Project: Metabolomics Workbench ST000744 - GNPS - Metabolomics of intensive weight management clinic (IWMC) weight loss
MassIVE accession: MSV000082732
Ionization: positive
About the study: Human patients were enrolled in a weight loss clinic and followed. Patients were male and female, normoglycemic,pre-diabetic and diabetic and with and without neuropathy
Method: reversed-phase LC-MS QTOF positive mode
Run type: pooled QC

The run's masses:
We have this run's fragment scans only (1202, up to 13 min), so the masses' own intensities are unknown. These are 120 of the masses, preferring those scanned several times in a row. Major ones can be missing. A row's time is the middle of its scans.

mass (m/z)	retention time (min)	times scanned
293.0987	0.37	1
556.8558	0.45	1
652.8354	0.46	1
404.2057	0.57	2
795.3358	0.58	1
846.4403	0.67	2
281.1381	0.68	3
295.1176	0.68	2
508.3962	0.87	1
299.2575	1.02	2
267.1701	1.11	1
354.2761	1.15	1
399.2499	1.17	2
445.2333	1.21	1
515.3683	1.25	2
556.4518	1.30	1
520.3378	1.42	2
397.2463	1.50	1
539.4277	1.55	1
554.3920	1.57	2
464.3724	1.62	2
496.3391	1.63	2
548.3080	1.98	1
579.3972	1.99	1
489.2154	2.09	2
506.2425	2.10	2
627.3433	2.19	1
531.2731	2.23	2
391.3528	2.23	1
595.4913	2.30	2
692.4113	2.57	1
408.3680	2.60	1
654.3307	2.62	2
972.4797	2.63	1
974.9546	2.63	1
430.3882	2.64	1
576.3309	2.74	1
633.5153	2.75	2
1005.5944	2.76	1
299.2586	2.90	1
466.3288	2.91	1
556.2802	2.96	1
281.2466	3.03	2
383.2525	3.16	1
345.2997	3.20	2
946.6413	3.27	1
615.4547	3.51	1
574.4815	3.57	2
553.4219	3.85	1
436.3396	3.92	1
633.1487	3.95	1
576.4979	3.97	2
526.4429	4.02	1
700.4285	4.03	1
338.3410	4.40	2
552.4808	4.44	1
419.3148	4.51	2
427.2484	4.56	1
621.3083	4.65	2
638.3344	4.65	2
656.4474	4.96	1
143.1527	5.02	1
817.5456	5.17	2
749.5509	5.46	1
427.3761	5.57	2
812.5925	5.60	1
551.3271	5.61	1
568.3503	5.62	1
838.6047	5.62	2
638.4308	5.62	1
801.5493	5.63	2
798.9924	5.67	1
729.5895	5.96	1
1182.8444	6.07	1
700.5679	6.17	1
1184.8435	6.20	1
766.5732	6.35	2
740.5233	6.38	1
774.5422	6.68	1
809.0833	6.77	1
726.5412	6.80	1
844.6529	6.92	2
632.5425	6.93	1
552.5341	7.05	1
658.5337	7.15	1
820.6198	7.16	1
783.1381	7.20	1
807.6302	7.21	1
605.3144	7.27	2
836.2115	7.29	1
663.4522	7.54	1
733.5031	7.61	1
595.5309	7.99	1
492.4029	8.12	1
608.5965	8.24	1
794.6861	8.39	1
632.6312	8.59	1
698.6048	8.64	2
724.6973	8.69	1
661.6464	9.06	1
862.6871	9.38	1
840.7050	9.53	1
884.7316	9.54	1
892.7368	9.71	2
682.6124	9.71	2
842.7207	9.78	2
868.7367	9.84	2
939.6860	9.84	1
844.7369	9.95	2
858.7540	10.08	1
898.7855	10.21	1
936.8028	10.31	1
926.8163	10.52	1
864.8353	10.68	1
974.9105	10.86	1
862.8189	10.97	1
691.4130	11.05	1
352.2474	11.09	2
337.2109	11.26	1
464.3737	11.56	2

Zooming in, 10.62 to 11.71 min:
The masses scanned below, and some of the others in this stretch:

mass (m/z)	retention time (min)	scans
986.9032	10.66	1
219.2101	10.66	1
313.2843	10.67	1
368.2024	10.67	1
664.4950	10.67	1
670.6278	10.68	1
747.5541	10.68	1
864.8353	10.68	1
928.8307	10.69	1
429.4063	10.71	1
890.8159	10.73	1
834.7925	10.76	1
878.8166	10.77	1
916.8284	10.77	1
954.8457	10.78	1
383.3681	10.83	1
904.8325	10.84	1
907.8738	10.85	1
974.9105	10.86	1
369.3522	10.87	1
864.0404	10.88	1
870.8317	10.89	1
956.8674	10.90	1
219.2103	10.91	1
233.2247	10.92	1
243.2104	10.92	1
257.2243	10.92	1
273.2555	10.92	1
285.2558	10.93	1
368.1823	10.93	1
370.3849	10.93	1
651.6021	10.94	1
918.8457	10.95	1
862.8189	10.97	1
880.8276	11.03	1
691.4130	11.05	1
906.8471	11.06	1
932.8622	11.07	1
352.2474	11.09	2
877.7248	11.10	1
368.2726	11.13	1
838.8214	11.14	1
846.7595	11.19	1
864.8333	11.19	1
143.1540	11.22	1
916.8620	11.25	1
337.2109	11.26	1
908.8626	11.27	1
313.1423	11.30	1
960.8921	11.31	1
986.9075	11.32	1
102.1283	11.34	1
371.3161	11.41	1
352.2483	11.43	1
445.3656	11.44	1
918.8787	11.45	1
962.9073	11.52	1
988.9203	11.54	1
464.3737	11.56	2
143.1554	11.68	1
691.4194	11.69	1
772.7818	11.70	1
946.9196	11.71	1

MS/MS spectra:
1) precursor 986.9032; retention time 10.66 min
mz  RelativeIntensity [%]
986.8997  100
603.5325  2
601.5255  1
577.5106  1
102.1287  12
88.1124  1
Small ions: 102.1287 C6H16N+, 88.1124 C5H14N+.

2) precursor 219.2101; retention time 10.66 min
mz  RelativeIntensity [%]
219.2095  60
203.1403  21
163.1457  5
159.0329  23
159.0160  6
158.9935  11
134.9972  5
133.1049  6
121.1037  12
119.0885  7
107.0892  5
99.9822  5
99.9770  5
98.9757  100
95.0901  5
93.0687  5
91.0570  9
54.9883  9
Ion formula probably C16H27+. This spectrum alone may not be enough to confirm it. Much of the strong signal is not assigned to this ion.

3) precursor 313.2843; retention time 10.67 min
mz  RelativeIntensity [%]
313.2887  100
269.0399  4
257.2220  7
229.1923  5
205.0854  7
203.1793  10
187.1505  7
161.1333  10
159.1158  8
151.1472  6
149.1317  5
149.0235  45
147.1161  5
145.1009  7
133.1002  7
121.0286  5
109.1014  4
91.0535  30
Mass differences fit C4H8 to 257.2220. Small ions: 109.1014 C8H13+.

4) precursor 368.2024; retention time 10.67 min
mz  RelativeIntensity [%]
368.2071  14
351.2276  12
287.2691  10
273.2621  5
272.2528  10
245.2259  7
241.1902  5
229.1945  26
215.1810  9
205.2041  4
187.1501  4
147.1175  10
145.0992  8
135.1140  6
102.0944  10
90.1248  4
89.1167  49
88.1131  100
Small ions: 147.1175 C11H15+, 88.1131 C5H14N+.

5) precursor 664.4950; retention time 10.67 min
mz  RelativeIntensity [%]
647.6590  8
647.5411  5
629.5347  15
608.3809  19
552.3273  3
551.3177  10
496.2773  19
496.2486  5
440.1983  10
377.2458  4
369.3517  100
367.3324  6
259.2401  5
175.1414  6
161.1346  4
Ion formula probably C39H70NO5S+. This scan alone may not settle the call. Estimated probability 0.73.
Peaks:
- 369.3517 = C27H45+

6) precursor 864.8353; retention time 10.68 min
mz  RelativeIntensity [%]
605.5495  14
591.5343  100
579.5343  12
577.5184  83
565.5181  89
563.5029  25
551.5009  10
Ion formula probably C55H110NO5+.

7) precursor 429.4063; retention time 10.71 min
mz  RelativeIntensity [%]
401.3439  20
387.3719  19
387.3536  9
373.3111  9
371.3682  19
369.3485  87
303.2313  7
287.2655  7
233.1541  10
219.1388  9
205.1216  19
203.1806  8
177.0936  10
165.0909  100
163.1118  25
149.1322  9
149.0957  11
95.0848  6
Small ions: 149.1322 C11H17+. Candidate ion formulas, none certain: C25H53N2O3+ 0.11.

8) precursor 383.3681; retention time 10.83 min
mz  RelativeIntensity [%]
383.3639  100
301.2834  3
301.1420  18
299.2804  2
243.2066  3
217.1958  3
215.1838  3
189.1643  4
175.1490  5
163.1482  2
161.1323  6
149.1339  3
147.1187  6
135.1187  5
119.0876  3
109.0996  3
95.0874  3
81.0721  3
Small ions: 163.1482 C12H19+, 161.1323 C12H17+.

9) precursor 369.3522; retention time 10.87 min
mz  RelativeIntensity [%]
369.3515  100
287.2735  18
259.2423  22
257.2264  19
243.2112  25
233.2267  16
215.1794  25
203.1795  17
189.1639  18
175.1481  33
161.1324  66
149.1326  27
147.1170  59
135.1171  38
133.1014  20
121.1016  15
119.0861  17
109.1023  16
The ion is C27H45+. Estimated probability 1.00. Class: Steroids and steroid derivatives.
Peaks:
- 109.1023 = C8H13+
- 119.0861 = C9H11+
- 121.1016 = C9H13+
- 133.1014 = C10H13+
- 135.1171 = C10H15+
- 147.1170 = C11H15+
- 149.1326 = C11H17+
- 161.1324 = C12H17+
- 175.1481 = C13H19+
- 189.1639 = C14H21+
- 203.1795 = C15H23+
- 215.1794 = C16H23+
- 233.2267 = C17H29+
- 243.2112 = C18H27+
- 257.2264 = C19H29+
- 259.2423 = C19H31+
- 287.2735 = C21H35+ loss of C6H10
- 369.3515 = C27H45+ precursor

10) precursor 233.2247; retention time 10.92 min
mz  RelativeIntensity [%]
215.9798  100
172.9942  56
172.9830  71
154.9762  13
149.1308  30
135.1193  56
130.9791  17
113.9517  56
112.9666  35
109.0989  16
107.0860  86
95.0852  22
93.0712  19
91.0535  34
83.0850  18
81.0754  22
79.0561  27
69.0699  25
Small ions: 95.0852 C7H11+, 83.0850 C6H11+, 69.0699 C5H9+.

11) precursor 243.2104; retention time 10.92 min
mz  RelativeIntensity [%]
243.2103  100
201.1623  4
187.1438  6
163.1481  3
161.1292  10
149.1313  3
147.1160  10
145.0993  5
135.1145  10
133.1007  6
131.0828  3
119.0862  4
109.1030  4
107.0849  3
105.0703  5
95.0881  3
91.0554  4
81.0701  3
Small ions: 163.1481 C12H19+, 133.1007 C10H13+, 119.0862 C9H11+, 107.0849 C8H11+, 105.0703 C8H9+, 81.0701 C6H9+.

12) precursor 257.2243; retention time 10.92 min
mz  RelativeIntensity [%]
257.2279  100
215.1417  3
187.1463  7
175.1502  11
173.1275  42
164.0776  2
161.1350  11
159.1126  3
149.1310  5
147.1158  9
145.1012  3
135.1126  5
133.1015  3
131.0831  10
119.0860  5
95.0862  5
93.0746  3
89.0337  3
Ion formula probably C19H29+. This scan alone may not settle the call.

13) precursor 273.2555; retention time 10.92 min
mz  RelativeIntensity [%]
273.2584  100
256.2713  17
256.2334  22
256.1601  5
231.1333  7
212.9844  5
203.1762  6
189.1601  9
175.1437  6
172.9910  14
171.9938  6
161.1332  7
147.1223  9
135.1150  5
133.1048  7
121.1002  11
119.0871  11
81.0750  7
Unknown.

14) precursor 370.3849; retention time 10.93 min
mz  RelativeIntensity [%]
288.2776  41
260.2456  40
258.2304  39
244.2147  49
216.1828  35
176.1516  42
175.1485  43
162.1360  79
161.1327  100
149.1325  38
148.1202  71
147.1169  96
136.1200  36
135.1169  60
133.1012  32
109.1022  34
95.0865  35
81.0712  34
Small ions: 161.1327 C12H17+, 149.1325 C11H17+, 147.1169 C11H15+, 135.1169 C10H15+, 133.1012 C10H13+, 109.1022 C8H13+, 95.0865 C7H11+.

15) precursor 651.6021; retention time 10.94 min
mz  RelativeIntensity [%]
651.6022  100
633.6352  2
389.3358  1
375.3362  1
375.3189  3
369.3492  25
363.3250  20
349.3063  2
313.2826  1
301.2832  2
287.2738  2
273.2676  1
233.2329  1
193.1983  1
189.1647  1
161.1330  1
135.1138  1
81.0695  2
Tentatively the lipid CE 18:1 (C45H78O2, [M+H]+). Estimated probability 0.59.
Peaks:
- 81.0695 = C6H9+
- 287.2738 = C21H35+
- 363.3250 = C24H43O2+
- 369.3492 = C27H45+
- 651.6022 = C45H79O2+ precursor

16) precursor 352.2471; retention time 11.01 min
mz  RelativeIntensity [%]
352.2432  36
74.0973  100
The ion is C20H34NO4+. Estimated probability 0.94.
Peaks:
- 74.0973 = C4H12N+

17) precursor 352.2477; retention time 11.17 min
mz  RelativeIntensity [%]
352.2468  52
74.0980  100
The ion is C20H34NO4+. This scan alone may not settle the call.

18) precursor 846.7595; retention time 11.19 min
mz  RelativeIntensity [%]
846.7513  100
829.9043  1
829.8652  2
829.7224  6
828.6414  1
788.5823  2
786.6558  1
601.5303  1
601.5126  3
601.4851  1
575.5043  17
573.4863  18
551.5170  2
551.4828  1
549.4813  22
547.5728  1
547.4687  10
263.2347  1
[M+NH4]+ of TG 50:3, C53H96O6; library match, given at the level the spectrum supports. (triacylglycerol).
Peaks:
- 547.4687 = C35H63O4+
- 573.4863 = C37H65O4+
- 575.5043 = C37H67O4+
- 829.7224 = C53H97O6+ loss of NH3
- 846.7513 = C53H100NO6+ precursor

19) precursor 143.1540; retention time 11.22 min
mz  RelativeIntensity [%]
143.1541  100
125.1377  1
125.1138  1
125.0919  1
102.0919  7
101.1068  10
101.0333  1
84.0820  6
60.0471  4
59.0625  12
Ion formula probably C8H19N2+. This spectrum alone may not be enough to confirm it.

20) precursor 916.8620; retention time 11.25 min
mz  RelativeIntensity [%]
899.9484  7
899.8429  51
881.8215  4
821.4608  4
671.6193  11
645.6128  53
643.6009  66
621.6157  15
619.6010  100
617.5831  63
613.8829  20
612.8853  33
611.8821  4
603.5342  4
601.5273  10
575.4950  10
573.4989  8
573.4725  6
Ion formula probably C59H114NO5+.
Peaks:
- 575.4950 = C36H65NO4+•
- 617.5831 = C41H77O3+
- 619.6010 = C41H79O3+
- 621.6157 = C41H81O3+
- 643.6009 = C43H79O3+
- 671.6193 = C44H81NO3+•
- 899.8429 = C59H111O5+ loss of NH3

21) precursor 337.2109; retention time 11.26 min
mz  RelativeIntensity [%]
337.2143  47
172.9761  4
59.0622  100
Ion formula probably C18H29N2O4+. Much of the strong signal is not assigned to this ion.

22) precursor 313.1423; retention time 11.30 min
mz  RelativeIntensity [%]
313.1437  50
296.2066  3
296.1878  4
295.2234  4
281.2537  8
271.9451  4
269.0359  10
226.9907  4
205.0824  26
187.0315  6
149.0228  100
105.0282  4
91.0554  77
Tentatively Benzyl butyl phthalate, CCCCOC(=O)c1ccccc1C(=O)OCc1ccccc1 or a related isomer (C19H20O4, [M+H]+). This spectrum alone may not be enough to confirm it. Estimated probability 0.53.
Peaks:
- 91.0554 = C7H7+
- 149.0228 = C8H5O3+
- 313.1437 = C19H21O4+ precursor

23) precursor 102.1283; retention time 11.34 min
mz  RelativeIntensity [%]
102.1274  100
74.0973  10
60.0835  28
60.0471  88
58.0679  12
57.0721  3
C6H16N+; most likely C6H15N as [M+H]+. No structure assigned. Much of the strong signal is not assigned to this ion.

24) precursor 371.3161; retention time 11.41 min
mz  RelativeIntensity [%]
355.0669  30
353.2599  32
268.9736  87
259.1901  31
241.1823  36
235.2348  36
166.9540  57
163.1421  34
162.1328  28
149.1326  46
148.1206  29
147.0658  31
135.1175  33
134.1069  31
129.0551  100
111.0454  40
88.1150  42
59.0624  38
Ion formula probably C22H43O4+.

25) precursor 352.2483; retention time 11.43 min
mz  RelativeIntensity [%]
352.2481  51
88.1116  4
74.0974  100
The ion is C20H34NO4+. Estimated probability 0.94.
Peaks:
- 74.0974 = C4H12N+
- 88.1116 = C5H14N+
- 352.2481 = C20H34NO4+ precursor

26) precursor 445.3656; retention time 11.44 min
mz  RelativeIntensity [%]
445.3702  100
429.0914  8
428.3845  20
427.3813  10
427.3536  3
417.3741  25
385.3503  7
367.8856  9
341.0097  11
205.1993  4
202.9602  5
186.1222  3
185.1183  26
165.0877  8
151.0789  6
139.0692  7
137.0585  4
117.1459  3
Ion formula probably C29H49O3+. This spectrum alone may not be enough to confirm it.

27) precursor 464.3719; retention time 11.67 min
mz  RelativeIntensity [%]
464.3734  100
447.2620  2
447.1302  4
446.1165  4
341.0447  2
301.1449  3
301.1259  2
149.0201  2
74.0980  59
Ion formula probably C28H50NO4+. This scan alone may not settle the call.

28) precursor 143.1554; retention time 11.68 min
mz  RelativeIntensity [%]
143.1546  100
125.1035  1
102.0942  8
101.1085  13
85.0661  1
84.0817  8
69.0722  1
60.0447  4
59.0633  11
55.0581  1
Mass differences fit C3H6 to 101.1085, C3H9N to 84.0817. Small ions: 101.1085 C5H13N2+, 84.0817 C5H10N+. Commonly read as 84.0817 (lysine or pipecolate immonium), though other structures fit.

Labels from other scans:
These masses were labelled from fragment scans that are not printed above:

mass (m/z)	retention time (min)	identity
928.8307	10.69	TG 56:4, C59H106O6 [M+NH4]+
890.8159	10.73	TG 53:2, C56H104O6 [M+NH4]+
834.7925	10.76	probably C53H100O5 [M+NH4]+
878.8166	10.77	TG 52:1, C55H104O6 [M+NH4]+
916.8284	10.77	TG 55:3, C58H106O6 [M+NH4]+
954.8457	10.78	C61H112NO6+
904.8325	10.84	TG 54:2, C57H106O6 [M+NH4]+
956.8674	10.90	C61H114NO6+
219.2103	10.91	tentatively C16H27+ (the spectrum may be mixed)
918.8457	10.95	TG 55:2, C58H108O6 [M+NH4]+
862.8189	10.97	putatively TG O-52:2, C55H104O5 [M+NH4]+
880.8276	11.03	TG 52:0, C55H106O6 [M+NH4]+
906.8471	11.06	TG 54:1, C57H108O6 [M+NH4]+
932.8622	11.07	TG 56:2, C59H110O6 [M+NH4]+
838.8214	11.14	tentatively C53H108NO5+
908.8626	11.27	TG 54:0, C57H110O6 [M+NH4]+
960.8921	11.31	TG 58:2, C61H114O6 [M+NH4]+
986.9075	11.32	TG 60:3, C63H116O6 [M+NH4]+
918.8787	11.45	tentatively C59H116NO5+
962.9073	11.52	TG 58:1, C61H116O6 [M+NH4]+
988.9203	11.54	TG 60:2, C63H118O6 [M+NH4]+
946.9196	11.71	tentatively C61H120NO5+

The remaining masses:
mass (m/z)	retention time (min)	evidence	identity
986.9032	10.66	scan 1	unknown
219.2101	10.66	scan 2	tentatively C16H27+ (the spectrum may be mixed)
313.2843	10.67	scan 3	unknown
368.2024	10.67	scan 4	unknown
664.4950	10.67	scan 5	tentatively C39H70NO5S+
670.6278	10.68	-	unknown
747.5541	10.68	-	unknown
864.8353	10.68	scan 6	tentatively C55H110NO5+
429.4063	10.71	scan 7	unknown
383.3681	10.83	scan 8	unknown
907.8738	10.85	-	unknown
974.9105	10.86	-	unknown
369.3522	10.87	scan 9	C27H45+
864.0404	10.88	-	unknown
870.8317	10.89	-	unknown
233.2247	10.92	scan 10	unknown
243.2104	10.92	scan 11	unknown
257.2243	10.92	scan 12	tentatively C19H29+
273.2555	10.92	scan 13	unknown
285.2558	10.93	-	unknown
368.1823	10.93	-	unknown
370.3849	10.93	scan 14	unknown
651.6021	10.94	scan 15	tentatively CE 18:1, C45H78O2 [M+H]+
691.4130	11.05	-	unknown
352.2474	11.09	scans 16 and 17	C20H34NO4+
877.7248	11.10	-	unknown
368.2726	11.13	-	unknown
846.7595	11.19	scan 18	putatively TG 50:3, C53H96O6 [M+NH4]+
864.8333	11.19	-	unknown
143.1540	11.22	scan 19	tentatively C8H19N2+
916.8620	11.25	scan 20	tentatively C59H114NO5+
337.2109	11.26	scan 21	tentatively C18H29N2O4+ (the spectrum may be mixed)
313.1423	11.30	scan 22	tentatively Benzyl butyl phthalate or an isomer, C19H20O4 [M+H]+, usually a lab contaminant
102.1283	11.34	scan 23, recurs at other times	probably C6H15N [M+H]+ (the spectrum may be mixed) (perhaps background, or a peak's tail)
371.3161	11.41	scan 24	tentatively C22H43O4+
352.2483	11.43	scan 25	C20H34NO4+
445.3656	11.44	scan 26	tentatively C29H49O3+
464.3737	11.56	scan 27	tentatively C28H50NO4+
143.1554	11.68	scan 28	unknown
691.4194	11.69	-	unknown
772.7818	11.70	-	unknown